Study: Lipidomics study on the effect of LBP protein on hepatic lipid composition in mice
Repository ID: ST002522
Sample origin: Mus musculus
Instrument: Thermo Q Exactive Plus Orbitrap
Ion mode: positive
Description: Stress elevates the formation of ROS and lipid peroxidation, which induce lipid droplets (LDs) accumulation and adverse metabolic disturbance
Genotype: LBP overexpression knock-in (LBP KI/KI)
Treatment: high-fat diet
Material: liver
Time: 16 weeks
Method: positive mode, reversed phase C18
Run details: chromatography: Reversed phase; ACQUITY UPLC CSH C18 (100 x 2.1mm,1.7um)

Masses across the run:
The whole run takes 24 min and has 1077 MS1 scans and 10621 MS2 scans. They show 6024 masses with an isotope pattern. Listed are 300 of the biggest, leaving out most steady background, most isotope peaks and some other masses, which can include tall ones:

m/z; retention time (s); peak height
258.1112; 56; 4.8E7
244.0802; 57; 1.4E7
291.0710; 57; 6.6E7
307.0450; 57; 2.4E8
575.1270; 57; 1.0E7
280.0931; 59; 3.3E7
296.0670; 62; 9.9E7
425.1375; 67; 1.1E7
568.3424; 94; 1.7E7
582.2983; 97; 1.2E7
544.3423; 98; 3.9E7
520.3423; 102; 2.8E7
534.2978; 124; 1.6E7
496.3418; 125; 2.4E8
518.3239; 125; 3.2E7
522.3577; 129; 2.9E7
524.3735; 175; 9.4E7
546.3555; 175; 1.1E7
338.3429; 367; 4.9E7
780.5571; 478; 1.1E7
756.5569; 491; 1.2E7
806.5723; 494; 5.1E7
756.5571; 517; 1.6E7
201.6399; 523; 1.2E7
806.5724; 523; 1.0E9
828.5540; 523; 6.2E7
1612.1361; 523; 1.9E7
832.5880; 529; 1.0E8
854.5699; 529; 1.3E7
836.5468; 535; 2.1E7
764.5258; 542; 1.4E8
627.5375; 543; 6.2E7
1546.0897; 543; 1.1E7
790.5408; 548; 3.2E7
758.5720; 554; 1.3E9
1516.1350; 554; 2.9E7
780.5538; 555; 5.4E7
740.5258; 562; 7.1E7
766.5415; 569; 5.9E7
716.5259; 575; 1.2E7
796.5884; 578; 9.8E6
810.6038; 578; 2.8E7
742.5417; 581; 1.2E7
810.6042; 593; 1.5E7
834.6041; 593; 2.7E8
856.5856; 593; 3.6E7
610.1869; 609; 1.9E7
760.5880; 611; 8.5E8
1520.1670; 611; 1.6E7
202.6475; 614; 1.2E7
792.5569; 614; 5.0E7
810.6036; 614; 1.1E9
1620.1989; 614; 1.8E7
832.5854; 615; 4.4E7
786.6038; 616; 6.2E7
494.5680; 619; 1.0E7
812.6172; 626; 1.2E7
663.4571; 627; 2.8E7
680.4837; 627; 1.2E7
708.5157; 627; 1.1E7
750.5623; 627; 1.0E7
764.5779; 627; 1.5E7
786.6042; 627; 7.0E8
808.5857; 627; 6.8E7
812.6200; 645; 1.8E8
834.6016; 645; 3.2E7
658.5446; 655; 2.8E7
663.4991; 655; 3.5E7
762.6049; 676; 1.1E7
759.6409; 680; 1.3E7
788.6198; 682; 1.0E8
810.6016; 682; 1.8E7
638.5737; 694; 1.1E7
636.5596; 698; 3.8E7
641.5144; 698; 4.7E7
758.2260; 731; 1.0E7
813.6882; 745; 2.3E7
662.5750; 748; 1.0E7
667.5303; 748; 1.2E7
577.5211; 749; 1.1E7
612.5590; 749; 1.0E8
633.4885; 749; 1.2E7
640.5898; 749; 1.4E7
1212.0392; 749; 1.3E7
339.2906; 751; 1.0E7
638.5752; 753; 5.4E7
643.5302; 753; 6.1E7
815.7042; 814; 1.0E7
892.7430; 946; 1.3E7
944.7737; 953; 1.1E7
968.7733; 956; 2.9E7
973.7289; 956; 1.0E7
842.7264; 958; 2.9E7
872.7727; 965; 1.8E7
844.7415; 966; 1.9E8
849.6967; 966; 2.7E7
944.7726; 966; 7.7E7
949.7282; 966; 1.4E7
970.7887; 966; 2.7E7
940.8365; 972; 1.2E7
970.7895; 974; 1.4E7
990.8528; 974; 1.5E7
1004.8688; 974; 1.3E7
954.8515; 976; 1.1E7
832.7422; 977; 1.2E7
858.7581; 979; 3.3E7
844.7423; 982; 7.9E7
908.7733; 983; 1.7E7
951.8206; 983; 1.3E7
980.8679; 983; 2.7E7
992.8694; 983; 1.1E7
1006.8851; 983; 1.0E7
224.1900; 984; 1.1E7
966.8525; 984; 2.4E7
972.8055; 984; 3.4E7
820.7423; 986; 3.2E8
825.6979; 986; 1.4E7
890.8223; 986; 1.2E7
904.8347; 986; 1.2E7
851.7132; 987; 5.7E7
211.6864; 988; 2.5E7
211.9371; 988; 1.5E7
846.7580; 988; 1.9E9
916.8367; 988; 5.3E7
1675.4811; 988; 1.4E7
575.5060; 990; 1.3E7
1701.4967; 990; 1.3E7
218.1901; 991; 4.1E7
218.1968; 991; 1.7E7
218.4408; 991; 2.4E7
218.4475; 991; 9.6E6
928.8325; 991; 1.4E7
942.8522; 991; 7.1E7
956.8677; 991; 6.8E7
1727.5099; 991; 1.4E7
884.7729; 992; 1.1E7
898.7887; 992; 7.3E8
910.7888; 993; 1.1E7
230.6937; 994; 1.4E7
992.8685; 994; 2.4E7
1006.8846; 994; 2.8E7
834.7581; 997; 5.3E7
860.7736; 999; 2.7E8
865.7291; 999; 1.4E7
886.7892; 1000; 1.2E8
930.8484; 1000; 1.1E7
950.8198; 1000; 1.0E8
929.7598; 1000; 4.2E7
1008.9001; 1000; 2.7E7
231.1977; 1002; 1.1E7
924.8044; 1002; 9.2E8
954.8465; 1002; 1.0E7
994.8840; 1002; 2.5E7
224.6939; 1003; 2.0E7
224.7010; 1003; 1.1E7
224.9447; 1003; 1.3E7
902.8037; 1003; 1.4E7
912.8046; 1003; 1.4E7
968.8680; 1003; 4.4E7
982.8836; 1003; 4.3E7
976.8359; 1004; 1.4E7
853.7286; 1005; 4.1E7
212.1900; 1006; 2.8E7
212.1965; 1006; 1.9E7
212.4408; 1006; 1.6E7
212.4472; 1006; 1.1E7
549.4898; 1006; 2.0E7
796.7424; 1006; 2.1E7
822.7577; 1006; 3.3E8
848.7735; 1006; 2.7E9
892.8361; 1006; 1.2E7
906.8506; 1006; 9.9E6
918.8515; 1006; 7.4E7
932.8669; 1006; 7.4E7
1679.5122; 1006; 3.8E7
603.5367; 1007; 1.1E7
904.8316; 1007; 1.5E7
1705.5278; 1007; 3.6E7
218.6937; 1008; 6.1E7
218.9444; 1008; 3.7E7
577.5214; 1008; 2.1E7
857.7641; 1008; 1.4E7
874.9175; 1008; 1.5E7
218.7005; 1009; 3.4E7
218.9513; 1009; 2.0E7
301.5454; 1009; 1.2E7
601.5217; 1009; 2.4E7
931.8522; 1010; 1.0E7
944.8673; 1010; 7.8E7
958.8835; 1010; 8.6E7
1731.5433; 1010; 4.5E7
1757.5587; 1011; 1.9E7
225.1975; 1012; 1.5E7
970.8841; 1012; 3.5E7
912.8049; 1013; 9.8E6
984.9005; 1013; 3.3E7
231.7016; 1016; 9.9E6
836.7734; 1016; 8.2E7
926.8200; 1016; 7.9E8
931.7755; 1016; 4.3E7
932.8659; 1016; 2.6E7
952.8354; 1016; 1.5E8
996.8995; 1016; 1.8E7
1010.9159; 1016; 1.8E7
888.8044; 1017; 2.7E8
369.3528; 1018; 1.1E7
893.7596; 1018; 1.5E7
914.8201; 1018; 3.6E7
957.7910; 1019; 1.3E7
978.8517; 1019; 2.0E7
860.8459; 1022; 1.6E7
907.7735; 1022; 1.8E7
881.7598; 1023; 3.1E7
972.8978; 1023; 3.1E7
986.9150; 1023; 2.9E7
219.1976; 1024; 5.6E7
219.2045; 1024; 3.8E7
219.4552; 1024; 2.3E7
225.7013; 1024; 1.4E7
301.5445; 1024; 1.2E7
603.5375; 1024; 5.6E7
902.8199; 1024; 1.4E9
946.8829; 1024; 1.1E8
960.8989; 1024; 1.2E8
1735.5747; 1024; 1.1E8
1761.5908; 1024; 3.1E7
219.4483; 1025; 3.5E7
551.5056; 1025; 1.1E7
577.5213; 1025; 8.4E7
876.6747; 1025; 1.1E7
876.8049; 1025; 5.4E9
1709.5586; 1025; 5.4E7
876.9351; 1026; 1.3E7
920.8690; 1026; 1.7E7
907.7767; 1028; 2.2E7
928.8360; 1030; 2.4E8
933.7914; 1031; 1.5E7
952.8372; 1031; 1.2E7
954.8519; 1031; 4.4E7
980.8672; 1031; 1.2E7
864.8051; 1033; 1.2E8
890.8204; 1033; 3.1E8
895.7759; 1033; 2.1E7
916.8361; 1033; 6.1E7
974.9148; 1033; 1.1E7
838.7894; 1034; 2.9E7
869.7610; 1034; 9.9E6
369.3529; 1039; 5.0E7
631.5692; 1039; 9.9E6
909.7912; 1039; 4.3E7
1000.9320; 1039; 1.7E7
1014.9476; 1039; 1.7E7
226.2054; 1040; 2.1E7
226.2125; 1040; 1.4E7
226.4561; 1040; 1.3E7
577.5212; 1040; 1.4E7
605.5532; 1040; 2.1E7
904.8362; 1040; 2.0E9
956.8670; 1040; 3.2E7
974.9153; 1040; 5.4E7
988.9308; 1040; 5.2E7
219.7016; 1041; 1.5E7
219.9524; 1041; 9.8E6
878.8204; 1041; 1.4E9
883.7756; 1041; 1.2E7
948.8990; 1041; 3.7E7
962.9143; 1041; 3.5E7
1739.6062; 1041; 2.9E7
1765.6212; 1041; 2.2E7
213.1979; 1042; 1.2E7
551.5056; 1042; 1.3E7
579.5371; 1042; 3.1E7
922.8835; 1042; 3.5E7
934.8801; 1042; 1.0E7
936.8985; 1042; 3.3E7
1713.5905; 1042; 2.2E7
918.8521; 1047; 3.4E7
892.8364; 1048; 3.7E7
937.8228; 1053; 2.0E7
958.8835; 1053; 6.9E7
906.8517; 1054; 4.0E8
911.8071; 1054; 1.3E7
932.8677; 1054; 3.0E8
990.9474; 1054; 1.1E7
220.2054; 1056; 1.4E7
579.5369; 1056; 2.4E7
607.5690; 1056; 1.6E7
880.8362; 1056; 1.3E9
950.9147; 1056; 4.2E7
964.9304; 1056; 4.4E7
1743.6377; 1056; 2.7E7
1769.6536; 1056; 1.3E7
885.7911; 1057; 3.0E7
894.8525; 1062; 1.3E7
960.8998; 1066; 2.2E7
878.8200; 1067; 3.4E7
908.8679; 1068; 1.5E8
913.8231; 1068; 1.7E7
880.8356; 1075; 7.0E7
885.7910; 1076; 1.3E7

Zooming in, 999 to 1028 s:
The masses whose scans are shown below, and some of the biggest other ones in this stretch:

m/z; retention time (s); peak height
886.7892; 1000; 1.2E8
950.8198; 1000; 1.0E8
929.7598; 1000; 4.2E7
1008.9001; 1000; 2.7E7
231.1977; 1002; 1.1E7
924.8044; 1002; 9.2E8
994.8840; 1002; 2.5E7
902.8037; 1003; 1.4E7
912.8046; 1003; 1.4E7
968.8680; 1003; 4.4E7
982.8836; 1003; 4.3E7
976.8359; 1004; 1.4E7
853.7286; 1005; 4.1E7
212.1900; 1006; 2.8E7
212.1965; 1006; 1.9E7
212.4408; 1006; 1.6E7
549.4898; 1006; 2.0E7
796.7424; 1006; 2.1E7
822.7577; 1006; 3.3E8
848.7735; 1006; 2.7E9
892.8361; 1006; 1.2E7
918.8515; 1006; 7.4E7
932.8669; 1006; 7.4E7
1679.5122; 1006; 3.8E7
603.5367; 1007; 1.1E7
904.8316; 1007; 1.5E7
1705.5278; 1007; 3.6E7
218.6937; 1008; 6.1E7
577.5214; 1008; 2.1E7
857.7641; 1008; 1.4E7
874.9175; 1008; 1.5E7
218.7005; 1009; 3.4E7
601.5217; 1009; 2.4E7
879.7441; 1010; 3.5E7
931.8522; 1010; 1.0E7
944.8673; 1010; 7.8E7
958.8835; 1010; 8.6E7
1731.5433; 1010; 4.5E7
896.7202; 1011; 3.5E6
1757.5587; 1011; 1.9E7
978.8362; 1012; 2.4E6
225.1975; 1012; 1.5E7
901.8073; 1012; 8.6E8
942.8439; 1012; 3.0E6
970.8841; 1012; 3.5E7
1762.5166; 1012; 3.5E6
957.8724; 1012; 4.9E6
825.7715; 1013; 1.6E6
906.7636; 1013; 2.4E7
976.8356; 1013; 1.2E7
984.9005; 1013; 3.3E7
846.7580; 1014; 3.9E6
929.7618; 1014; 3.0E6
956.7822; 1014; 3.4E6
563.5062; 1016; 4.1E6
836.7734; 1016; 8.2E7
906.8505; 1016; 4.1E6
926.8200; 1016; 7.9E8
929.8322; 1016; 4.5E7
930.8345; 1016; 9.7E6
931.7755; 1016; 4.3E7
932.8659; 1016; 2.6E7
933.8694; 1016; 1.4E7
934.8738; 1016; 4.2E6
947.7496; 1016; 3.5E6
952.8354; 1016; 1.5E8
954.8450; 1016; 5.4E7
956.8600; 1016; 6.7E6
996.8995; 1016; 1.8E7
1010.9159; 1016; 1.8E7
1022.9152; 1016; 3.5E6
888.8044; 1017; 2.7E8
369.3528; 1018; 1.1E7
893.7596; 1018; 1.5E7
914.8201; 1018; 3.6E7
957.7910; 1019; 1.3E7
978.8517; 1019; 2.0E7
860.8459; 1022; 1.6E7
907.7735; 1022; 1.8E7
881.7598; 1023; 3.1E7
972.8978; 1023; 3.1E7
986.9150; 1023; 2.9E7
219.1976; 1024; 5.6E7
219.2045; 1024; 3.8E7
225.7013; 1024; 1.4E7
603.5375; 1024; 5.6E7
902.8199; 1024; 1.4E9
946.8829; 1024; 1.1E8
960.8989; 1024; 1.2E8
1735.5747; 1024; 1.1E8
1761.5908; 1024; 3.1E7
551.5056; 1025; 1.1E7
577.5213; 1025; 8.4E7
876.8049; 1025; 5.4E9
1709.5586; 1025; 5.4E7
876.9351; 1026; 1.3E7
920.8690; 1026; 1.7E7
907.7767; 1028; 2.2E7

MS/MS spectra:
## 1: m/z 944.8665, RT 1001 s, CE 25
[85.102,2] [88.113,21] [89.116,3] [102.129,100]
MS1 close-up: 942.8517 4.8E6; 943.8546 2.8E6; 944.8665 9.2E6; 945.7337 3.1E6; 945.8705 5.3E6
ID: Ion formula probably C60H114NO6+. A better scan would help confirm this.

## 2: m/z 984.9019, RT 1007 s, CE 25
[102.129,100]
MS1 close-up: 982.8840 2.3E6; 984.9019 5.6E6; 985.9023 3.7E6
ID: Ion formula probably C63H118NO6+. A better scan would help confirm this.

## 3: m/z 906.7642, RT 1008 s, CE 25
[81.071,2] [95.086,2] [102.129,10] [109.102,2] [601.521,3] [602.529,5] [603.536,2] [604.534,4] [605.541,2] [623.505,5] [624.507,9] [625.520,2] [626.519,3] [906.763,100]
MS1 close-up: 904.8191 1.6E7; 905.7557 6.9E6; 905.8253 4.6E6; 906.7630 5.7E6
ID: Composition C57H102NaO6+; not identified further. What was isolated is the M+1 isotope of that ion.

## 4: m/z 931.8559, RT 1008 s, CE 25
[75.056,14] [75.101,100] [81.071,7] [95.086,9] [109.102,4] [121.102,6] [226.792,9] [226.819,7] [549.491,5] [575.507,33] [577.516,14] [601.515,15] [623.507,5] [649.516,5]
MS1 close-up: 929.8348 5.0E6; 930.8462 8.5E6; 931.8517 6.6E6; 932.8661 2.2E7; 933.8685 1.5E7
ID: Ion formula probably C59H112NO6+. What was isolated is the M+1 isotope of that ion.

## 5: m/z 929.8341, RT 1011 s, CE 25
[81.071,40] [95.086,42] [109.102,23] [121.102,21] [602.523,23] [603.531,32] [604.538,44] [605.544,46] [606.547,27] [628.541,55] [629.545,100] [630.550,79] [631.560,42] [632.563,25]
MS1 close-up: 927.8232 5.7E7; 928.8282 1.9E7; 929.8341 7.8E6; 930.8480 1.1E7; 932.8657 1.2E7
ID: Ion formula probably C58H109N2O6+. This ion alone may not settle the call.
Assigned peaks:
81.071 C6H9+
95.086 C7H11+
109.102 C8H13+
605.544 C38H71NO4+•
629.545 C40H71NO4+•
630.550 C40H72NO4+
631.560 C40H73NO4+•

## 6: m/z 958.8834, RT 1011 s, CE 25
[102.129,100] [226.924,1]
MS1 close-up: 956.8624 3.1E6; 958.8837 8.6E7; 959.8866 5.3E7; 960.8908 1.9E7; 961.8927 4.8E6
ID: Ion formula probably C61H116NO6+. Class: Glycerolipids.

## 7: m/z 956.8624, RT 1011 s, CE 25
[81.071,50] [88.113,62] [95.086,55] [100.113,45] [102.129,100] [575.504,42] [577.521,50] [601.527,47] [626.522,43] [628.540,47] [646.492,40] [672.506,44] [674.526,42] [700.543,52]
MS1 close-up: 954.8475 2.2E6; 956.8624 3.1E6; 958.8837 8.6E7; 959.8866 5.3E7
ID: Fragments with one fitting formula: 102.129 C6H16N+, 100.113 C6H14N+, 95.086 C7H11+, 88.113 C5H14N+, 81.071 C6H9+.

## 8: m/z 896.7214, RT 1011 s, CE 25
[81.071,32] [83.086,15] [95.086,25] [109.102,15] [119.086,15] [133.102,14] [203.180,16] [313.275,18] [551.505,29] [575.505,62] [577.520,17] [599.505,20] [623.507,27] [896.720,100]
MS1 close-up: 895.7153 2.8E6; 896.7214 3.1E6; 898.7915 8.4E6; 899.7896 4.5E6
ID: Fragments with one fitting formula: 133.102 C10H13+, 119.086 C9H11+, 109.102 C8H13+, 95.086 C7H11+, 83.086 C6H11+, 81.071 C6H9+.

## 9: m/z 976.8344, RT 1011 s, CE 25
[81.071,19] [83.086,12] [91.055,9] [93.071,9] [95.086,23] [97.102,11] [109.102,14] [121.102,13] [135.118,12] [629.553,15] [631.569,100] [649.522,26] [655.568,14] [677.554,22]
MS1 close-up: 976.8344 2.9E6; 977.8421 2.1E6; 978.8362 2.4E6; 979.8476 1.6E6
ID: Lipid: TG 60:8 (C63H106O6, [M+NH4]+).
Assigned peaks:
81.071 C6H9+
83.086 C6H11+
91.055 C7H7+
93.071 C7H9+
95.086 C7H11+
97.102 C7H13+
109.102 C8H13+
135.118 C10H15+
629.553 C41H73O4+
631.569 C41H75O4+
649.522 C43H69O4+
677.554 C45H73O4+

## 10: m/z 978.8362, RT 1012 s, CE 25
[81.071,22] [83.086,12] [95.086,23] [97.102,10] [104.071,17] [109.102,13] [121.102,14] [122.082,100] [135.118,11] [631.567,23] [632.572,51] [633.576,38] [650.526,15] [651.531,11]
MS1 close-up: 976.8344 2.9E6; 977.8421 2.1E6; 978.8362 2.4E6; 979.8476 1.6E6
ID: Fragments with one fitting formula: 135.118 C10H15+, 122.082 C4H12NO3+, 109.102 C8H13+, 104.071 C4H10NO2+, 97.102 C7H13+, 95.086 C7H11+, 83.086 C6H11+, 81.071 C6H9+.

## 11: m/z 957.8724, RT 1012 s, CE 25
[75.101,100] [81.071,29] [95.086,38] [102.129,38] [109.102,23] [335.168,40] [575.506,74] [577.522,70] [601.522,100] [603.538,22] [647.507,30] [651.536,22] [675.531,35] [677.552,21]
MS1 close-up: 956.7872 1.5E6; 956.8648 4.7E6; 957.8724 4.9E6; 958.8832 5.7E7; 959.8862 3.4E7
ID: Ion formula probably C61H114NO6+. Class: Glycerolipids. What was isolated is the M+1 isotope of that ion.

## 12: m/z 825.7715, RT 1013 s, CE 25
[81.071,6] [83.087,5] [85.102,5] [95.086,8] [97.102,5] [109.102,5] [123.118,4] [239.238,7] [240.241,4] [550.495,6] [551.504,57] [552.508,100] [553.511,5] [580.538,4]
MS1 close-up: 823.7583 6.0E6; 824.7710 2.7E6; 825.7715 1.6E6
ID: Fragments with one fitting formula: 109.102 C8H13+, 95.086 C7H11+, 81.071 C6H9+.

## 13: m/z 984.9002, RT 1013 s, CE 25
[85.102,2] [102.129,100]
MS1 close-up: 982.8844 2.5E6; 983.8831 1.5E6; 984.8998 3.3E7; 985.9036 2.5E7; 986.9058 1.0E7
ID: Ion formula probably C63H118NO6+.

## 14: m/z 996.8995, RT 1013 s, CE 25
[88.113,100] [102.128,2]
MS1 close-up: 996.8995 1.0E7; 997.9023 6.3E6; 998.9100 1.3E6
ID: Ion formula probably C64H118NO6+.

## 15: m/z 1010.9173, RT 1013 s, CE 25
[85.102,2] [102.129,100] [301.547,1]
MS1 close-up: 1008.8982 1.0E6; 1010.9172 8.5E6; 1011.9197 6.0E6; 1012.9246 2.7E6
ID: Ion formula probably C65H120NO6+. A better scan would help confirm this.

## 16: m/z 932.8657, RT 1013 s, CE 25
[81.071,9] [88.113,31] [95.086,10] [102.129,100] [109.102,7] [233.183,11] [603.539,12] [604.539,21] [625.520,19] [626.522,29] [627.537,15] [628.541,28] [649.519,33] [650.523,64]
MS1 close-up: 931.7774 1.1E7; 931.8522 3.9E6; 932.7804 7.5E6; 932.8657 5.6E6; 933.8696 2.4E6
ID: Composition C59H114NO6+; not identified further. A better scan would help confirm this. The spectrum may be mixed.

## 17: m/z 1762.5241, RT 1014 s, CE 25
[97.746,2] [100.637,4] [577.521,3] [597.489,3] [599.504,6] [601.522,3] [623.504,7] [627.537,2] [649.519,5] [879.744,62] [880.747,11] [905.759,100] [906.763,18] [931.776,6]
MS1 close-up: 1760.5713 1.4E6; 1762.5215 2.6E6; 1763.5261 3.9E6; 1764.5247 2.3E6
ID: Ion formula probably C114H201O12+. This ion alone may not settle the call. Much of the strong signal is not assigned to this ion.

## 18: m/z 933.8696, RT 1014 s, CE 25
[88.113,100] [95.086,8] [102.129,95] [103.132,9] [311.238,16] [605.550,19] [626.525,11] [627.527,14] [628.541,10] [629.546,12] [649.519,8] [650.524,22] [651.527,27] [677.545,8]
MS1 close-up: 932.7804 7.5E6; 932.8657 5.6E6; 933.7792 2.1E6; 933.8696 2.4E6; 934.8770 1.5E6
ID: Composition C59H114NO6+; not identified further. Class: Glycerolipids. What was isolated is the M+1 isotope of that ion.

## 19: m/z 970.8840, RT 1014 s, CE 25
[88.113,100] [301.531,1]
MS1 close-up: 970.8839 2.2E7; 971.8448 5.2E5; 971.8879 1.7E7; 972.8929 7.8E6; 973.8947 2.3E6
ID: Ion formula probably C62H116NO6+. A better scan would help confirm this.

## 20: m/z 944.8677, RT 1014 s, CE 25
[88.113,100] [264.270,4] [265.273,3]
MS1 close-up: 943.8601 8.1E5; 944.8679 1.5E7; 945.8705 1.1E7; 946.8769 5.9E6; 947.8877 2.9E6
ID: Composition C60H114NO6+; not identified further. Class: Glycerolipids.

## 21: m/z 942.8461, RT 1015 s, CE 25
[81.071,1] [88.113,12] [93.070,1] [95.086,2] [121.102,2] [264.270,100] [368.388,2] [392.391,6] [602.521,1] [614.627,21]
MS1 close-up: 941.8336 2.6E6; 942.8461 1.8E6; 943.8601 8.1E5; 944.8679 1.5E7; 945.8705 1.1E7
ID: Ion formula probably C60H110NO6+. What was isolated is the M+2 isotope of that ion.

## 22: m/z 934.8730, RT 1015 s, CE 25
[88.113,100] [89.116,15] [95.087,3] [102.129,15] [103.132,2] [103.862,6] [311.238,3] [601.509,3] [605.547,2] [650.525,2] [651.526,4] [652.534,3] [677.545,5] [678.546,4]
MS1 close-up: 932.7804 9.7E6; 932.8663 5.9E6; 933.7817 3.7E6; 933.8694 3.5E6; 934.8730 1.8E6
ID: Ion formula probably C59H114NO6+. Class: Glycerolipids. What was isolated is the M+2 isotope of that ion.

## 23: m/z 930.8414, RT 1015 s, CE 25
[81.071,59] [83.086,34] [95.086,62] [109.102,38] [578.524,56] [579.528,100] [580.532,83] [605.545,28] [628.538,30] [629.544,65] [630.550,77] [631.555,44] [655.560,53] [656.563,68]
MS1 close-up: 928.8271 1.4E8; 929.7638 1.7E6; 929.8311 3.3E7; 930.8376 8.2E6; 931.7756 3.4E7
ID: Composition C59H110NO6+; not identified further. Class: Glycerolipids. What was isolated is the M+2 isotope of that ion.

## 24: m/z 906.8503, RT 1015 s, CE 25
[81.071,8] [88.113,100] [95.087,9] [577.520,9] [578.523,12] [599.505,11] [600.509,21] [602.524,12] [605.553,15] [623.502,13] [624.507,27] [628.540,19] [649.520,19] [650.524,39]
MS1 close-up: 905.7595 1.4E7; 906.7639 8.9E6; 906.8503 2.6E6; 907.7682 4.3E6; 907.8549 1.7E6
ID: Ion formula probably C57H112NO6+. The spectrum may be mixed.

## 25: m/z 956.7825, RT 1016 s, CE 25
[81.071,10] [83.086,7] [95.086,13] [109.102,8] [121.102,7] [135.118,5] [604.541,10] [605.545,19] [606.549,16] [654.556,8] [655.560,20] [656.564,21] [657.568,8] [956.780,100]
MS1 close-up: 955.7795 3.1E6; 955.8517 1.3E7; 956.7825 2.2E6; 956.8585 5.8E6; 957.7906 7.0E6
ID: Composition C61H104NaO6+; not identified further. What was isolated is the M+1 isotope of that ion. The spectrum may be mixed.

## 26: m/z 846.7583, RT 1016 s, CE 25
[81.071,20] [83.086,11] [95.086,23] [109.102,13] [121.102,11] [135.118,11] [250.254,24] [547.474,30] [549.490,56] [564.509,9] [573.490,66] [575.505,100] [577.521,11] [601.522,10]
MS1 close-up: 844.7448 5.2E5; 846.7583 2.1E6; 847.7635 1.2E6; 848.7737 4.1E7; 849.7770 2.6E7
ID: Composition C53H100NO6+; not identified further.

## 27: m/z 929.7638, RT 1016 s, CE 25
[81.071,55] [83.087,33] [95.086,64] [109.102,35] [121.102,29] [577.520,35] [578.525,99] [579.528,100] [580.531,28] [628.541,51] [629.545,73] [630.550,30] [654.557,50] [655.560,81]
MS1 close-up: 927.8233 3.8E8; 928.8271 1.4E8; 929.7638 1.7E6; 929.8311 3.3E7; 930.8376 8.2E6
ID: Composition C59H102NaO6+; not identified further. This ion alone may not settle the call. The spectrum may be mixed.

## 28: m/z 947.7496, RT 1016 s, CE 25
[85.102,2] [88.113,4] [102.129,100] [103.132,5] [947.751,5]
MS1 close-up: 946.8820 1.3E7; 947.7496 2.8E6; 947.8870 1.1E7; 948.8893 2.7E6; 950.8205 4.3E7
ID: Composition C59H104KO6+; not identified further. This ion alone may not settle the call. Much of the strong signal is not assigned to this ion. The spectrum may be mixed.

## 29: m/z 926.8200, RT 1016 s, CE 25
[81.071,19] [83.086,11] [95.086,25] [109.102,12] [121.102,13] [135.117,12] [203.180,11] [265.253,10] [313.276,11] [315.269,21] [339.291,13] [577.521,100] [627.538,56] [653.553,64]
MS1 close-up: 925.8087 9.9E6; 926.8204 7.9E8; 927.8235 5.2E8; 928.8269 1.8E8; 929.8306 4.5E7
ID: Comes out with scan 28, and together they fit one molecule, C59H104O6, as [M+K]+ there and [M+NH4]+ here. Level 3: TG 56:5 | C59H104O6 | [M+NH4]+.
Assigned peaks:
81.071 C6H9+
83.086 C6H11+
95.086 C7H11+
109.102 C8H13+
135.117 C10H15+
203.180 C15H23+
313.276 C19H37O3+
339.291 C21H39O3+
627.538 C41H71O4+

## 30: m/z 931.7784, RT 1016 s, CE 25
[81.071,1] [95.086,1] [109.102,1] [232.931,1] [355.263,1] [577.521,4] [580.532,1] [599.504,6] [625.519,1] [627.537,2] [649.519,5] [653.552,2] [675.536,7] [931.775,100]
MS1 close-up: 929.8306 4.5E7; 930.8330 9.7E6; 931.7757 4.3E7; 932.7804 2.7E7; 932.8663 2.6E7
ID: Appears at about the same time as scan 29, and the two masses fit one molecule, C59H104O6, as [M+NH4]+ there and [M+Na]+ here. That would make the ion C59H104NaO6+.
Assigned peaks:
81.071 C6H9+
95.086 C7H11+
109.102 C8H13+
355.263 C22H36NaO2+
577.521 C35H70NaO4+
599.504 C37H68NaO4+
627.537 C39H72NaO4+
653.552 C41H74NaO4+
675.536 C43H72NaO4+
931.775 C59H104NaO6+ precursor

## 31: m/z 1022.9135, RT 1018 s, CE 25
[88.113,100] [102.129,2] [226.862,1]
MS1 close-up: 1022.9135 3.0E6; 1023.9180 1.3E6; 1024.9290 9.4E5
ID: Ion formula probably C66H120NO6+. A better scan would help confirm this.

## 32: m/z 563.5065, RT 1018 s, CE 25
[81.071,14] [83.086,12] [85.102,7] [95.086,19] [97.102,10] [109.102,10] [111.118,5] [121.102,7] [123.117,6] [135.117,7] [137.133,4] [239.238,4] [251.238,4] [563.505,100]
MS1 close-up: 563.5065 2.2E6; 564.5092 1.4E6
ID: Likely formula C36H68O5 ([M+H-H2O]+, ion C36H67O4+). Class: Glycerolipids.
Assigned peaks:
81.071 C6H9+
83.086 C6H11+
85.102 C6H13+
95.086 C7H11+
97.102 C7H13+
109.102 C8H13+
111.118 C8H15+
123.117 C9H15+
135.117 C10H15+
137.133 C10H17+
251.238 C17H31O+
563.505 C36H67O4+ precursor

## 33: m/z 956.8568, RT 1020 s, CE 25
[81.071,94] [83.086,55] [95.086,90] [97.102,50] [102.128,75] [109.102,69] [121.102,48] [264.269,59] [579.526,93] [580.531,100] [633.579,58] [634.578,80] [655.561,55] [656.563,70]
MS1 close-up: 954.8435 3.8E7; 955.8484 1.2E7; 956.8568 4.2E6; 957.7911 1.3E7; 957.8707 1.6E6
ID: Composition C61H112NO6+; not identified further. Class: Glycerolipids. What was isolated is the M+2 isotope of that ion.

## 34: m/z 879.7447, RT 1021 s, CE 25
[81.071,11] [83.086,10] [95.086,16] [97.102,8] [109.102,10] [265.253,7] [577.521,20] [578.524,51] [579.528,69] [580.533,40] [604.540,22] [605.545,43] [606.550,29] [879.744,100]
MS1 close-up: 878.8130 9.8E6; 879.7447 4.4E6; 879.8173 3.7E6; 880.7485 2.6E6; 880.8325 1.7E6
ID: Composition C55H100NaO6+; not identified further. A better scan would help confirm this.

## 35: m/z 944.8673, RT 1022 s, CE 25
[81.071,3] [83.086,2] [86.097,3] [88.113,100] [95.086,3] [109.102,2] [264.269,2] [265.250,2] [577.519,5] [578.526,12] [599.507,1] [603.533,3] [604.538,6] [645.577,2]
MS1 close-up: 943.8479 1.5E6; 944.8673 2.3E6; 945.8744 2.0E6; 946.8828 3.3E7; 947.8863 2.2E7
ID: Ion formula probably C60H114NO6+.

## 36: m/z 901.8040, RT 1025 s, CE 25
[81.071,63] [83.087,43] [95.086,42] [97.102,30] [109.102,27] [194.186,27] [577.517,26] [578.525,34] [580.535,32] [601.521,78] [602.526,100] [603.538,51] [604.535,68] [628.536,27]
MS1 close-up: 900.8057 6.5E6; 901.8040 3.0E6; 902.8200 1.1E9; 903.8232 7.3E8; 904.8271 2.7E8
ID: Fragments with one fitting formula: 109.102 C8H13+, 97.102 C7H13+, 95.086 C7H11+, 83.087 C6H11+, 81.071 C6H9+.

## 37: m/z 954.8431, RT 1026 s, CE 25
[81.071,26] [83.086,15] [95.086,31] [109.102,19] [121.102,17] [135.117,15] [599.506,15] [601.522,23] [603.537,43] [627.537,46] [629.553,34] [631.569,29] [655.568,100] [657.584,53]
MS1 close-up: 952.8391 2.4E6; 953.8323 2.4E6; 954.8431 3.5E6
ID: Composition C61H110NO6+; not identified further. What was isolated is the M+2 isotope of that ion.

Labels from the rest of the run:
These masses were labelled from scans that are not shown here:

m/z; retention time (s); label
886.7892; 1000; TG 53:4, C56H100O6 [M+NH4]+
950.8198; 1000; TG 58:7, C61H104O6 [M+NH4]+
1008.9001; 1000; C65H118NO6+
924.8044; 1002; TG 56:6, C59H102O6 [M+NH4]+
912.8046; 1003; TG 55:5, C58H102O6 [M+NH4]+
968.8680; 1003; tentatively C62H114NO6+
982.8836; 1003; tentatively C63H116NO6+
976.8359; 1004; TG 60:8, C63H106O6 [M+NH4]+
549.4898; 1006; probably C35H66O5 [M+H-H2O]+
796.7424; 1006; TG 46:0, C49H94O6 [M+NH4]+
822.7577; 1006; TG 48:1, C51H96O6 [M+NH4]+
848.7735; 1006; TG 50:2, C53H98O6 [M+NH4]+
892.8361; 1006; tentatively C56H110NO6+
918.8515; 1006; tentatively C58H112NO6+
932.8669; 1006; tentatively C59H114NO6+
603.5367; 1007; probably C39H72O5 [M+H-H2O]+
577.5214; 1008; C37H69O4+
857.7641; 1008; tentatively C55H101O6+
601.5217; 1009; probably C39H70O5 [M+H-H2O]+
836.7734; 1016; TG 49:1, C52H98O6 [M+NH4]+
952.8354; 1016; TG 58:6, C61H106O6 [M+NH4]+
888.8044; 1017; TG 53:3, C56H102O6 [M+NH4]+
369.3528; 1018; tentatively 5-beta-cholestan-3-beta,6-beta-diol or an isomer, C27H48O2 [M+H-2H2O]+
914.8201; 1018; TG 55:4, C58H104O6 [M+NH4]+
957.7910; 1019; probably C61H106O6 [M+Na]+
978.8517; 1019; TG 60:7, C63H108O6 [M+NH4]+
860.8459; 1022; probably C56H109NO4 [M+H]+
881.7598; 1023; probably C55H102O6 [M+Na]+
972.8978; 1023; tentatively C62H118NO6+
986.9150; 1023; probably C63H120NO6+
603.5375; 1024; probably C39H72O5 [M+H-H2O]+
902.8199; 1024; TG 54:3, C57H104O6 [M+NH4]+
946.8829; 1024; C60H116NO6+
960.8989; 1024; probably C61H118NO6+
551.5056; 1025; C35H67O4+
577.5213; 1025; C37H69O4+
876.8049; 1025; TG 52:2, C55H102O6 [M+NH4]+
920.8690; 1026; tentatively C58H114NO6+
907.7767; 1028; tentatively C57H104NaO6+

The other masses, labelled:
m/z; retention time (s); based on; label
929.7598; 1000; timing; probably [M+Na]+ of the molecule that gives 924.8044 (TG 56:6)
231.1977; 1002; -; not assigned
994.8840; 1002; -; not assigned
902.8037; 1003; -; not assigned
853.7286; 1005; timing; probably [M+Na]+ of the molecule that gives 848.7735 (TG 50:2)
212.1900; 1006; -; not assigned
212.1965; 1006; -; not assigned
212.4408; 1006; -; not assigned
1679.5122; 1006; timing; probably [2M+NH4]+ of the molecule that gives 848.7735 (TG 50:2)
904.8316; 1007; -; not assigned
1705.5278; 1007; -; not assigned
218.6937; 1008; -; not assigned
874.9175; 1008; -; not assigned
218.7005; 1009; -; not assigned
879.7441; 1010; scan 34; probably C55H100NaO6+
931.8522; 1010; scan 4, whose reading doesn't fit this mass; not assigned
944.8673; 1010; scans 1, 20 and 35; tentatively C60H114NO6+
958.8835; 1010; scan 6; tentatively C61H116NO6+
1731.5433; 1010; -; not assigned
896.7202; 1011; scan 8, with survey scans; probably an isotope peak of 895.7153
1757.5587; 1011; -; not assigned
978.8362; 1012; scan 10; not assigned
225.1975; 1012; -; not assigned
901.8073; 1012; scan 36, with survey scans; probably an isotope peak of 900.8043
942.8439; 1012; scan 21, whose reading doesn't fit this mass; not assigned
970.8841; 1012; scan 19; tentatively C62H116NO6+
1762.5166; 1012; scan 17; tentatively C114H201O12+ (the spectrum may be mixed)
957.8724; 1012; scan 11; perhaps an isotope peak of C61H114NO6+
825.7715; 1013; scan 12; not assigned
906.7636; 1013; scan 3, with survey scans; probably an isotope peak of 905.7596
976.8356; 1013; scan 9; TG 60:8, C63H106O6 [M+NH4]+
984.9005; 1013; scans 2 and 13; tentatively C63H118NO6+
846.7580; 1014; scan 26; probably C53H100NO6+
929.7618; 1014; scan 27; probably C59H102NaO6+ (the spectrum may be mixed)
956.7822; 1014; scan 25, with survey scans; probably an isotope peak of 955.7784
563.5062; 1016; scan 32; probably C36H68O5 [M+H-H2O]+
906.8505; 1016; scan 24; tentatively C57H112NO6+ (the spectrum may be mixed)
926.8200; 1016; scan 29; TG 56:5, C59H104O6 [M+NH4]+
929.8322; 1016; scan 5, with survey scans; probably an isotope peak of 926.8200, and not the ion that its scan alone suggests
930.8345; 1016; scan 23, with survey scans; probably an isotope peak of 926.8200
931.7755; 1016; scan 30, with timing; probably [M+Na]+ of the molecule that gives 926.8200 (TG 56:5)
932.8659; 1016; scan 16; probably C59H114NO6+ (the spectrum may be mixed)
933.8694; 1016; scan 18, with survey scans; probably an isotope peak of 932.8659
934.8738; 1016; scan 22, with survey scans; probably an isotope peak of 932.8659
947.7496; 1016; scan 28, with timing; probably [M+K]+ of the molecule that gives 926.8200 (TG 56:5)
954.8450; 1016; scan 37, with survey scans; probably an isotope peak of 952.8354
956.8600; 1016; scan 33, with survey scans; probably an isotope peak of 952.8354
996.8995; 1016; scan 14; tentatively C64H118NO6+
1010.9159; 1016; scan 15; tentatively C65H120NO6+
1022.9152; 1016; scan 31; tentatively C66H120NO6+
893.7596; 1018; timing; probably [M+Na]+ of the molecule that gives 888.8044 (TG 53:3)
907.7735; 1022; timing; probably [M+Na]+ of the molecule that gives 902.8199 (TG 54:3)
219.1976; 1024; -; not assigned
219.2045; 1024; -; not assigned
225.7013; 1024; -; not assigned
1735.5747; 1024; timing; probably [2M+NH4]+ of the molecule that gives 876.8049 (TG 52:2)
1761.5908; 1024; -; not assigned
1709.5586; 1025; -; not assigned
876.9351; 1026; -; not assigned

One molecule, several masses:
- At 1002 s, 2 masses probably come from one molecule, TG 56:6 (C59H102O6): 924.8044 [M+NH4]+ and 929.7598 [M+Na]+.
- At 1006 s, 3 masses probably come from one molecule, TG 50:2 (C53H98O6): 848.7735 [M+NH4]+, 853.7286 [M+Na]+ and 1679.5122 [2M+NH4]+.
- At 1016 s, 3 masses probably come from one molecule, TG 56:5 (C59H104O6): 926.8200 [M+NH4]+, 931.7755 [M+Na]+ and 947.7496 [M+K]+.
- At 1017 s, 2 masses probably come from one molecule, TG 53:3 (C56H102O6): 888.8044 [M+NH4]+ and 893.7596 [M+Na]+.
- At 1024 s, 2 masses probably come from one molecule, TG 54:3 (C57H104O6): 902.8199 [M+NH4]+ and 907.7735 [M+Na]+.
- At 1025 s, 2 masses probably come from one molecule, TG 52:2 (C55H102O6): 876.8049 [M+NH4]+ and 1735.5747 [2M+NH4]+.